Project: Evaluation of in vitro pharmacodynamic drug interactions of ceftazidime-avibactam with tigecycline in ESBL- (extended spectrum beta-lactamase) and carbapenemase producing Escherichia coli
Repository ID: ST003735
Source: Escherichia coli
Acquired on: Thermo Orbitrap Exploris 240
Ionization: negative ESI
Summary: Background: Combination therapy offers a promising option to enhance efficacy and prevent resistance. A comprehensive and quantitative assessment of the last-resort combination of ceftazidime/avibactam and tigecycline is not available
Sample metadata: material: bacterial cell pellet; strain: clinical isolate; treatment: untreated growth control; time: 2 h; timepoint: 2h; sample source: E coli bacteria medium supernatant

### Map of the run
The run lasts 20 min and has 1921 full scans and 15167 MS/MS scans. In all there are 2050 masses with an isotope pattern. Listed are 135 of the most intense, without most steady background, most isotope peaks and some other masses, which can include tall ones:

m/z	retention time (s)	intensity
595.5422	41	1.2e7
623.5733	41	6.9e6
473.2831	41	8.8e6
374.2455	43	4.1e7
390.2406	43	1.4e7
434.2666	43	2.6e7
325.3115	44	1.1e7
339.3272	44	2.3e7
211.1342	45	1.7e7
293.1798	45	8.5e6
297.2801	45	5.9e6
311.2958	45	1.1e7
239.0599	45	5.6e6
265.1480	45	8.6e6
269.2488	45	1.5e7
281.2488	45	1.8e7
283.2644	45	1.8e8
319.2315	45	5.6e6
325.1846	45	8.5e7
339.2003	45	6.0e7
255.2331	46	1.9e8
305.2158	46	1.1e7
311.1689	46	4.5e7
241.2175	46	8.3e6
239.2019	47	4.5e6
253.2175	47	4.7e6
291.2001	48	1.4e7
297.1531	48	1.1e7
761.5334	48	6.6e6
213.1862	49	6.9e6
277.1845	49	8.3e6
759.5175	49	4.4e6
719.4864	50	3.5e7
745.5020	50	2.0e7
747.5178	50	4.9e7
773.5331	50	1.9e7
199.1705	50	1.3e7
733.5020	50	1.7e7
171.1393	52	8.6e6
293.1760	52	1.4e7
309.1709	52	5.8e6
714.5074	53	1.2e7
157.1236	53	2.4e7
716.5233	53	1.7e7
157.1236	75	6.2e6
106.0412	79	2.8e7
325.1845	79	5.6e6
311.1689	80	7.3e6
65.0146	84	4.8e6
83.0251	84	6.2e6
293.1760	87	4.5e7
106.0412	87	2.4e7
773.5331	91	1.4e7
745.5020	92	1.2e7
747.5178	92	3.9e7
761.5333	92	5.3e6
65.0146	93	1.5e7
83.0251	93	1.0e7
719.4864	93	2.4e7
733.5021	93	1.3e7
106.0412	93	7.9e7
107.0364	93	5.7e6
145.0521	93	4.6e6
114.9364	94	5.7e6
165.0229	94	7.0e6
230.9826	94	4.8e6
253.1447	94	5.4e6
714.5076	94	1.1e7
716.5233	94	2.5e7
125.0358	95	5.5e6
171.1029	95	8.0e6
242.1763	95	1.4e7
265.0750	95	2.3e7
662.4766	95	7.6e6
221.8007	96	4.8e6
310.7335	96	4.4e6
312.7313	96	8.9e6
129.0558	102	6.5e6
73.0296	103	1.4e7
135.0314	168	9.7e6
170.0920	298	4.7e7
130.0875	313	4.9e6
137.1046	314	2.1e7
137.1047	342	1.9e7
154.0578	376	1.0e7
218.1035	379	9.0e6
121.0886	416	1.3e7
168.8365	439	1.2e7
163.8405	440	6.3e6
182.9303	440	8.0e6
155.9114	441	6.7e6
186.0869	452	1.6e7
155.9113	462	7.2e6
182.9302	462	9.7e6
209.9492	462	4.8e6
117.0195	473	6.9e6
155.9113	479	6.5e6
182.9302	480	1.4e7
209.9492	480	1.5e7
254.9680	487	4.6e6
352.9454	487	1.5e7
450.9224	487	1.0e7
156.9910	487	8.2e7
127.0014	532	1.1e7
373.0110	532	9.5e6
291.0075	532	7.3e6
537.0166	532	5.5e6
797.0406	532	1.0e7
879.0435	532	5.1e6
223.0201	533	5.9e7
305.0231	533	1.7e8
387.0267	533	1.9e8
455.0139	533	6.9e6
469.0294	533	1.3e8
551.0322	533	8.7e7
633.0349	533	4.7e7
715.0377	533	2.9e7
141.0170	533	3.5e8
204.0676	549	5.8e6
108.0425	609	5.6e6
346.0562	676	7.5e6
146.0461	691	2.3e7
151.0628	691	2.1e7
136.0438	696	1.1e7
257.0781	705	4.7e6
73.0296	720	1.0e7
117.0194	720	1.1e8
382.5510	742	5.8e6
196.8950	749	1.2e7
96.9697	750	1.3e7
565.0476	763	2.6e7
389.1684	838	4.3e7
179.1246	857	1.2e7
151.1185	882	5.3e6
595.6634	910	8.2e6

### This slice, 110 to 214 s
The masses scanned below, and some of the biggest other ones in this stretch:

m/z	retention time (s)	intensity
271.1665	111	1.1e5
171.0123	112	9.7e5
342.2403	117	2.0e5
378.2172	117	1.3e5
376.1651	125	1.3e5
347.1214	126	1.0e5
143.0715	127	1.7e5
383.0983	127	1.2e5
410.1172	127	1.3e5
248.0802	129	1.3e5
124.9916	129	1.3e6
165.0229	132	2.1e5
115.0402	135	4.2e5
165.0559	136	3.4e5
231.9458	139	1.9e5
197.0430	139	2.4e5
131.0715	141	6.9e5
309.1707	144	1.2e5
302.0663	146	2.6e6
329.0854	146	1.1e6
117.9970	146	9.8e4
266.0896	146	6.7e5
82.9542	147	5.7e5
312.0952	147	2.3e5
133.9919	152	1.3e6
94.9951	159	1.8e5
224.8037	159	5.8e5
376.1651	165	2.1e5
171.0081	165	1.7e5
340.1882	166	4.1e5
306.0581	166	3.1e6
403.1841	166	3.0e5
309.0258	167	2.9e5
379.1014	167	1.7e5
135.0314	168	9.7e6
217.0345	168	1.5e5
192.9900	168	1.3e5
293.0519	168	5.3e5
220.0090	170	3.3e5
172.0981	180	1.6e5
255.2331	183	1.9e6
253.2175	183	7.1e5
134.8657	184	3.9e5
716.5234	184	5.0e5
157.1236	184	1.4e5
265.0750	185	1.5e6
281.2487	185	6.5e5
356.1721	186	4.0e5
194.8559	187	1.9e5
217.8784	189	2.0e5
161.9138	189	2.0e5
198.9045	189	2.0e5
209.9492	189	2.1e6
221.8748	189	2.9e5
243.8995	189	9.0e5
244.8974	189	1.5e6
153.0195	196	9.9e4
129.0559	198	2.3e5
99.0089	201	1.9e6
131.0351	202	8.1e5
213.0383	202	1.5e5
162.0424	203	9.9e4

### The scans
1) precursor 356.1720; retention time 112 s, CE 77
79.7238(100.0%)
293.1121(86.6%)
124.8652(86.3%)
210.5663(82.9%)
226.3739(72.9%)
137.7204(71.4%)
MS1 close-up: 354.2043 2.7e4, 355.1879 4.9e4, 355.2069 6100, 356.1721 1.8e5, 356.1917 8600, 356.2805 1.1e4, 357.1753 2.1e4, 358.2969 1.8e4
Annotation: Ion formula probably C17H26NO7-. Another ion of the same compound would help confirm this. Some main peaks are unassigned, so the spectrum may be mixed.

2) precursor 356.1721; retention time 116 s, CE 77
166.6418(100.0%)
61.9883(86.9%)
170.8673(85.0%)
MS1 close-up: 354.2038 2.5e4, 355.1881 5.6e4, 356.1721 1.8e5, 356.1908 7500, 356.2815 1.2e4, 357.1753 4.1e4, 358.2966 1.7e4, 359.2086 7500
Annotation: Ion formula probably C17H26NO7-. Another ion of the same compound would help confirm this. Some main peaks are unassigned, so the spectrum may be mixed.

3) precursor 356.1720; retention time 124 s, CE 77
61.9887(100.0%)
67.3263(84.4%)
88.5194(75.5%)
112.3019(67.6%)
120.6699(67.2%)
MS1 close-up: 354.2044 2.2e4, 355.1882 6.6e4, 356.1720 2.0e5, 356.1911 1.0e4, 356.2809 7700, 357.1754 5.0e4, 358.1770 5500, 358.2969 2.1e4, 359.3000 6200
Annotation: Ion formula probably C17H26NO7-. Another ion of the same compound would help confirm this. Some main peaks are unassigned, so the spectrum may be mixed.

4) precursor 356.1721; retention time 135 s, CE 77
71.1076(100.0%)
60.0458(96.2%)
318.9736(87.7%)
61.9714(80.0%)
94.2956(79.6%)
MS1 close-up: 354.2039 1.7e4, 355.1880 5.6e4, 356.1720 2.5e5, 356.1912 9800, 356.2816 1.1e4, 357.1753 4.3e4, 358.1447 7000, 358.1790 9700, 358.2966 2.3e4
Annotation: Ion formula probably C17H26NO7-. Another ion of the same compound would help confirm this. Some main peaks are unassigned, so the spectrum may be mixed.

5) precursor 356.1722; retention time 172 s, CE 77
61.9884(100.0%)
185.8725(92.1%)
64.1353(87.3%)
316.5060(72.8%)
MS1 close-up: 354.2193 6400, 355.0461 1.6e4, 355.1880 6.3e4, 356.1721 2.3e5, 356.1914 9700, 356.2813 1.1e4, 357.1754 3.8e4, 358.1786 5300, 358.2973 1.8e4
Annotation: Ion formula probably C17H26NO7-. This scan alone may not settle the call. Some main peaks are unassigned, so the spectrum may be mixed.

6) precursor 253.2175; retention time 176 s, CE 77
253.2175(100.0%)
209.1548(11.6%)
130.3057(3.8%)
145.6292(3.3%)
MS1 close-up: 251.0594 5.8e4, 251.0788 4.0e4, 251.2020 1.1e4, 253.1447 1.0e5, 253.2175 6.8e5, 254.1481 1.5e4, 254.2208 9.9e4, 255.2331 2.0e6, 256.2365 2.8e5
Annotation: The ion is C16H29O2-. This scan alone may not settle the call. (p = 0.97).
Annotated peaks:
209.1548 = C13H21O2-
253.2175 = C16H29O2- (precursor)

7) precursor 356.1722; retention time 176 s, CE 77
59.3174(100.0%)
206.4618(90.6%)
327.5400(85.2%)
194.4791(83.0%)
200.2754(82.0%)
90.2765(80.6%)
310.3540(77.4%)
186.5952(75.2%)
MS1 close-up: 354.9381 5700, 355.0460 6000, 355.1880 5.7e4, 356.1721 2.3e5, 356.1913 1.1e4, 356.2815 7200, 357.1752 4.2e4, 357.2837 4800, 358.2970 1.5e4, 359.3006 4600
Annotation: Ion formula probably C17H26NO7-. This scan alone may not settle the call. Some main peaks are unassigned, so the spectrum may be mixed.

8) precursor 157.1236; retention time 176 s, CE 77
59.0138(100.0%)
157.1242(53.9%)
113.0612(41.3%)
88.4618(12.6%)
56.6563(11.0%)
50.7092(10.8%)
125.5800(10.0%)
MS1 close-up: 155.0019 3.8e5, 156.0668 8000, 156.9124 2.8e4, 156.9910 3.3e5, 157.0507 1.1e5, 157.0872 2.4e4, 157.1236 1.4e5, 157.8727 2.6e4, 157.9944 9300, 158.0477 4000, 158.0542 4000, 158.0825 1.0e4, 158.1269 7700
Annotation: C9H17O2-; most likely C9H18O2 as [M-H]-. No structure assigned. (p = 0.97) The spectrum may be mixed.
Annotated peaks:
59.0138 = C2H3O2-
113.0612 = C6H9O2-
157.1242 = C9H17O2- (precursor)

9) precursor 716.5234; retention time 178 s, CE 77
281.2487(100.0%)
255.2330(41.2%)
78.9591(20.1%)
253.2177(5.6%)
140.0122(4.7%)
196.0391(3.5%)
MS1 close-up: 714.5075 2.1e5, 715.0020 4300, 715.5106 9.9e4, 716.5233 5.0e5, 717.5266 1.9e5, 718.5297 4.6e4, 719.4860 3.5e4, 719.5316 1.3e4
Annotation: The fragments point to phosphatidylethanolamine: PE 16:0_18:1, C39H76NO8P, [M-H]-. Double-bond positions are not determined.
Annotated peaks:
78.9591 = O3P-
140.0122 = C2H7NO4P-
253.2177 = C16H29O2-
255.2330 = C16H31O2-
281.2487 = C18H33O2-

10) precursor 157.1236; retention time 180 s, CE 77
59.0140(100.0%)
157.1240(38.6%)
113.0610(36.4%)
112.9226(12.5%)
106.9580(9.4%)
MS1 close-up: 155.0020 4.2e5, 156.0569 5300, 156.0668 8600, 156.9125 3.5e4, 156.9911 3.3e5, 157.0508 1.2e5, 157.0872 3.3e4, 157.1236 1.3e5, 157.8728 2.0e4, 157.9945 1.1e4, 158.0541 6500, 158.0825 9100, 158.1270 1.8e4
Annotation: C9H17O2-; most likely C9H18O2 as [M-H]-. No structure assigned. (p = 0.98).
Annotated peaks:
59.0140 = C2H3O2-
113.0610 = C6H9O2-
157.1240 = C9H17O2- (precursor)

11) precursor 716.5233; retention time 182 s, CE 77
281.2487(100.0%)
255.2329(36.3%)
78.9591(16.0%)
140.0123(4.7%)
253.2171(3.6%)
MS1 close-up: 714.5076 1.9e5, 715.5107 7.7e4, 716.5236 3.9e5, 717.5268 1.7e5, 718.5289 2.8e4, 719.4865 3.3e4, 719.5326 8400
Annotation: [M-H]- of PE 16:0_18:1, C39H76NO8P (rule-based lipid annotation). Chain lengths come from the fragments; sn-positions and double-bond positions are open.
Annotated peaks:
78.9591 = O3P-
140.0123 = C2H7NO4P-
255.2329 = C16H31O2-
281.2487 = C18H33O2-

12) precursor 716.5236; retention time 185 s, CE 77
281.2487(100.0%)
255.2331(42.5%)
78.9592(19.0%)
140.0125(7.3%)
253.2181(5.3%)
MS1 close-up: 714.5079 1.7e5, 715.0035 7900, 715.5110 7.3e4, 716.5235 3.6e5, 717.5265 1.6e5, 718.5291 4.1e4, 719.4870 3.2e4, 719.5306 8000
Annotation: phosphatidylethanolamine; PE 16:0_18:1; C39H76NO8P; [M-H]-. Chain lengths come from the fragments; sn-positions and double-bond positions are open.
Annotated peaks:
78.9592 = O3P-
140.0125 = C2H7NO4P-
253.2181 = C16H29O2-
255.2331 = C16H31O2-
281.2487 = C18H33O2-

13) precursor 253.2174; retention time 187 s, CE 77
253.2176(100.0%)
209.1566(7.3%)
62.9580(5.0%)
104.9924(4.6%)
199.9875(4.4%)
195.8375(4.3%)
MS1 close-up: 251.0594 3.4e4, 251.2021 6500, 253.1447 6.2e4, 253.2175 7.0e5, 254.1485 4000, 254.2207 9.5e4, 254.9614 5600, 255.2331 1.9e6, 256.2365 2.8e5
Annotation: The ion is C16H29O2-. May be an in-source fragment.

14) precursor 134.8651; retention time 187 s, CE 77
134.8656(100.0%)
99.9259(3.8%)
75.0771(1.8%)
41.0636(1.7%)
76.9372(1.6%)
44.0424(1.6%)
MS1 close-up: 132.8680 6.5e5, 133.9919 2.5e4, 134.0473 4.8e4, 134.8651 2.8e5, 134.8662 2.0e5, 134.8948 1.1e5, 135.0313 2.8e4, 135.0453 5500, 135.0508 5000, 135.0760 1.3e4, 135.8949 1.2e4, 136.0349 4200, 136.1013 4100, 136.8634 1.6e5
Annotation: Reads as inorganic or metal-containing ion. This scan alone may not settle the call. (p = 0.78) The spectrum may be mixed.

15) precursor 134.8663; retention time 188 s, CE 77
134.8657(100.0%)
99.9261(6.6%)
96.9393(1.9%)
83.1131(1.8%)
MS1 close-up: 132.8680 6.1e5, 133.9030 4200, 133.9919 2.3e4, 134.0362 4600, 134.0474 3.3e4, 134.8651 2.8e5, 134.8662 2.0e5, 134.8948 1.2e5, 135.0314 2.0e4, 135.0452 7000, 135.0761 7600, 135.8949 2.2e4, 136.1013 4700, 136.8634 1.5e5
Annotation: Reads as inorganic or metal-containing ion. This scan alone may not settle the call. (p = 0.78) The spectrum may be mixed.

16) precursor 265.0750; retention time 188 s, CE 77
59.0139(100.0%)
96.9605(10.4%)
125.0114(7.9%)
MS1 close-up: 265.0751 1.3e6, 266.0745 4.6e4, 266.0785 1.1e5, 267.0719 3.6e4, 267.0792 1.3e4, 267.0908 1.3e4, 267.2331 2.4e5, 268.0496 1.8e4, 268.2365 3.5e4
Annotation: C10H17O6S-; most likely C10H18O6S as [M-H]-. No structure assigned. (p = 0.75).
Annotated peaks:
59.0139 = C2H3O2-
96.9605 = HO4S-

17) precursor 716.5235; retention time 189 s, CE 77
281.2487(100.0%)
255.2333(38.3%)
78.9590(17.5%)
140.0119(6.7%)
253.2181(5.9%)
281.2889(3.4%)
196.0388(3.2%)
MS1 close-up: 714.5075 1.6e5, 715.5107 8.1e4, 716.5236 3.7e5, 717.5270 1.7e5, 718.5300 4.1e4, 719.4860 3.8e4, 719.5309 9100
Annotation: Fragments are those of a phosphatidylethanolamine. Mass fits PE 16:0_18:1, C39H76NO8P, as [M-H]-.
Annotated peaks:
78.9590 = O3P-
140.0119 = C2H7NO4P-
253.2181 = C16H29O2-
255.2333 = C16H31O2-
281.2487 = C18H33O2-

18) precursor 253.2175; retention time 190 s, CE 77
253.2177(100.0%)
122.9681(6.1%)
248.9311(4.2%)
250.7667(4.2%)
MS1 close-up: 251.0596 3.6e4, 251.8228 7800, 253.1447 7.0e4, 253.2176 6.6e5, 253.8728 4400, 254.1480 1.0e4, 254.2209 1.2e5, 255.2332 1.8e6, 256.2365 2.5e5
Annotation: The ion is C16H29O2-. May be an in-source fragment.

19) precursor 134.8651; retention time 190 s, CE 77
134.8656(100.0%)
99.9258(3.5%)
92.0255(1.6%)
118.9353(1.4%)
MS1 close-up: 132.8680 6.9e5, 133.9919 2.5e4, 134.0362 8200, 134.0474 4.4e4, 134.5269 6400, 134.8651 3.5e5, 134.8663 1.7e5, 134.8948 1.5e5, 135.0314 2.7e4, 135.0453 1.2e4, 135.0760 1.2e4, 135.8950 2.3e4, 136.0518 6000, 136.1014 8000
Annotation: Reads as inorganic or metal-containing ion. This scan alone may not settle the call. (p = 0.78) The spectrum may be mixed.

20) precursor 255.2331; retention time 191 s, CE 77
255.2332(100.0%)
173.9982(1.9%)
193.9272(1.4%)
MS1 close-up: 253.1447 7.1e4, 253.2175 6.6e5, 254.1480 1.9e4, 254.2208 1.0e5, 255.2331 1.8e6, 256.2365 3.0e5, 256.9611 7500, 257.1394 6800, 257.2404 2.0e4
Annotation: Ion formula probably C16H31O2-. This scan alone may not settle the call.

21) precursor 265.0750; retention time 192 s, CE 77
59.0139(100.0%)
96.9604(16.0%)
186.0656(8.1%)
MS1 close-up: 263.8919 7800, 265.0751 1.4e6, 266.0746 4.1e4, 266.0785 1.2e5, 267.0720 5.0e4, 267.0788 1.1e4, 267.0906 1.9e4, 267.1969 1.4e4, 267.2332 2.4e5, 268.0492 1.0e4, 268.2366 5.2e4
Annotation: C10H17O6S-; most likely C10H18O6S as [M-H]-. No structure assigned. This scan alone may not settle the call. (p = 0.74).
Annotated peaks:
59.0139 = C2H3O2-
96.9604 = HO4S-

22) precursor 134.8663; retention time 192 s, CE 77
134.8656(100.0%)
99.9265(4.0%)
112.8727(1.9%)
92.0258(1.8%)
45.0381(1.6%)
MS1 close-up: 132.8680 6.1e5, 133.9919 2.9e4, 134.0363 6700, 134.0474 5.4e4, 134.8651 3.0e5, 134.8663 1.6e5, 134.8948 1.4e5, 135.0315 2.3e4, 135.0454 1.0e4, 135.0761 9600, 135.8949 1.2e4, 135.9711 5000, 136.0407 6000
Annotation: Reads as inorganic or metal-containing ion. This scan alone may not settle the call. (p = 0.78) The spectrum may be mixed.

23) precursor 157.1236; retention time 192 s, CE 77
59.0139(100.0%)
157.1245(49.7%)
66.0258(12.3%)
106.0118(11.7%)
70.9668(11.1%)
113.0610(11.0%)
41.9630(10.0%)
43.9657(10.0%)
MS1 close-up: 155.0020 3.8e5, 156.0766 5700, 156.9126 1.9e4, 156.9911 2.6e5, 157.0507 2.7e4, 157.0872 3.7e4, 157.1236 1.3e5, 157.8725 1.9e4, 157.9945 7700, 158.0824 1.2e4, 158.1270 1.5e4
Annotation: C9H17O2-; most likely C9H18O2 as [M-H]-. No structure assigned. (p = 0.96).
Possible structures for C9H18O2 [M-H]- (probability):
0.33 Heptyl acetate, CCCCCCCOC(C)=O
0.67 other
Annotated peaks:
59.0139 = C2H3O2-
113.0610 = C6H9O2-
157.1245 = C9H17O2- (precursor)

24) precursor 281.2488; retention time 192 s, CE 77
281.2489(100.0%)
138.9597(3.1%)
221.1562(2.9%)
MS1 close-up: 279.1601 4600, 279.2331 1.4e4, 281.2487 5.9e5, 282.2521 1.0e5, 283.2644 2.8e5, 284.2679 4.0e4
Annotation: Ion formula probably C18H33O2-. This scan alone may not settle the call.

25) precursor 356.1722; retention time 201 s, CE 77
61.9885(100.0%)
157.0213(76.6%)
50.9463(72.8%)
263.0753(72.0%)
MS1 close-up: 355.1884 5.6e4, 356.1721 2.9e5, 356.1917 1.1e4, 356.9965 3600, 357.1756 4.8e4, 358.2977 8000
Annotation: Ion formula probably C17H26NO7-. This scan alone may not settle the call.

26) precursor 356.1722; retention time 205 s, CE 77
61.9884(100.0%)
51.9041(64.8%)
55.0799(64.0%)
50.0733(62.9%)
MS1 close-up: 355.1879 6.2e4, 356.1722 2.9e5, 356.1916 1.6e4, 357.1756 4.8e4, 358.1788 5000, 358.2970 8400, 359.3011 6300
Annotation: Ion formula probably C17H26NO7-. This scan alone may not settle the call. Some main peaks are unassigned, so the spectrum may be mixed.

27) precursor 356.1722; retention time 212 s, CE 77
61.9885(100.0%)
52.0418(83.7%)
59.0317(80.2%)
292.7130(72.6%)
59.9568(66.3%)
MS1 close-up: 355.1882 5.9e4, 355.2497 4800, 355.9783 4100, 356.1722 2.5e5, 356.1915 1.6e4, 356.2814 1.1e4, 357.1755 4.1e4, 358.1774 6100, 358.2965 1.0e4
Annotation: Ion formula probably C17H26NO7-. This scan alone may not settle the call. Some main peaks are unassigned, so the spectrum may be mixed.

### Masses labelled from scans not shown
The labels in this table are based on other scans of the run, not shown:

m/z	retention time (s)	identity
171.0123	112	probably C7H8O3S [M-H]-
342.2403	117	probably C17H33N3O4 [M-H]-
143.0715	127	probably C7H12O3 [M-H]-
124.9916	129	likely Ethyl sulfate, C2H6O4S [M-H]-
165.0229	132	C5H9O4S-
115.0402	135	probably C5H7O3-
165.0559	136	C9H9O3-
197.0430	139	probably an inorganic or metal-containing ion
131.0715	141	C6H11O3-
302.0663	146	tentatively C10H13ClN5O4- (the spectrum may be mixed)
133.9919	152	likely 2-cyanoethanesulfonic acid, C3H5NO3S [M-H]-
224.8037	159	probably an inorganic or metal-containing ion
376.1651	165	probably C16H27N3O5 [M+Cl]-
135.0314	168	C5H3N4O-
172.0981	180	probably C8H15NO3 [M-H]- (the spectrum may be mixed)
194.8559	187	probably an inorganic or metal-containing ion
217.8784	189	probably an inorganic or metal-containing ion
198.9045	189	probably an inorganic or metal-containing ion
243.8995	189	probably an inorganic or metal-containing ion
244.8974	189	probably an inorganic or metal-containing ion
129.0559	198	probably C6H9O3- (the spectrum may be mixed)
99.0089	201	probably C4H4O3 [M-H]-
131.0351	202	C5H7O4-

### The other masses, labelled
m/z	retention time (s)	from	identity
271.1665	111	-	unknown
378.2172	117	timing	probably [M+Cl]- of the molecule that gives 342.2403 (C17H33N3O4)
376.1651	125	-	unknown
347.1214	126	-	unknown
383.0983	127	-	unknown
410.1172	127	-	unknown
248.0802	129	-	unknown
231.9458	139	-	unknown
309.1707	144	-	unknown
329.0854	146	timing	probably [M+NO3]- of the molecule that gives 302.0663 (tentatively C10H13N5O4)
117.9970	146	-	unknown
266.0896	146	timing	probably [M-H]- of the molecule that gives 302.0663 (tentatively C10H13N5O4)
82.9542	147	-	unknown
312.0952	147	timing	probably [M+HCOO]- of the molecule that gives 302.0663 (tentatively C10H13N5O4)
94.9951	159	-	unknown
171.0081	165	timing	probably [M+Cl]- of the molecule that gives 135.0314 (C5H4N4O)
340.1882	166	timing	probably [M-H]- of the molecule that gives 376.1651 (C16H27N3O5)
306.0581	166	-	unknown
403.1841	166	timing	probably [M+NO3]- of the molecule that gives 376.1651 (C16H27N3O5)
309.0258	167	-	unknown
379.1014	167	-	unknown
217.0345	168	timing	probably [M-H+CH3COONa]- of the molecule that gives 135.0314 (C5H4N4O)
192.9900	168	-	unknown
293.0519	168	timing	probably [2M+Na-2H]- of the molecule that gives 135.0314 (C5H4N4O)
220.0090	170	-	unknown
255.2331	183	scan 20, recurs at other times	tentatively C16H31O2- (perhaps background, or a peak's tail)
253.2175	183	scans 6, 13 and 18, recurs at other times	probably C16H29O2- (perhaps background, or a peak's tail)
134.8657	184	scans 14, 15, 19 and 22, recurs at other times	probably an inorganic or metal-containing ion (perhaps background, or a peak's tail)
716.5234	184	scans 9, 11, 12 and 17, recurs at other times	PE 16:0_18:1, C39H76NO8P [M-H]- (perhaps background, or a peak's tail)
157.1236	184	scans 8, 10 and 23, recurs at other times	probably C9H18O2 [M-H]- (the spectrum may be mixed) (perhaps background, or a peak's tail)
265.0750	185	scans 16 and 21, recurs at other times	probably C10H18O6S [M-H]- (perhaps background, or a peak's tail)
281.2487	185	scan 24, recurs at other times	tentatively C18H33O2- (perhaps background, or a peak's tail)
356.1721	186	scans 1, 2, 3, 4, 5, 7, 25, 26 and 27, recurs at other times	tentatively C17H26NO7- (the spectrum may be mixed) (perhaps background, or a peak's tail)
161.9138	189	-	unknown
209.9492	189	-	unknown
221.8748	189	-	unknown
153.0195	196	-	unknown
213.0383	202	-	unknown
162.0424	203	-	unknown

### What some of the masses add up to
- At 117 s, 2 masses probably come from one molecule, C17H33N3O4: 342.2403 [M-H]- and 378.2172 [M+Cl]-.
- At 146 s, 4 masses probably come from one molecule, C10H13N5O4: 302.0663 [M+Cl]-, 266.0896 [M-H]-, 312.0952 [M+HCOO]- and 329.0854 [M+NO3]-.
- At 165 s, 3 masses probably come from one molecule, C16H27N3O5: 376.1651 [M+Cl]-, 340.1882 [M-H]- and 403.1841 [M+NO3]-.
- At 168 s, 4 masses probably come from one molecule, C5H4N4O: 135.0314 [M-H]-, 171.0081 [M+Cl]-, 217.0345 [M-H+CH3COONa]- and 293.0519 [2M+Na-2H]-.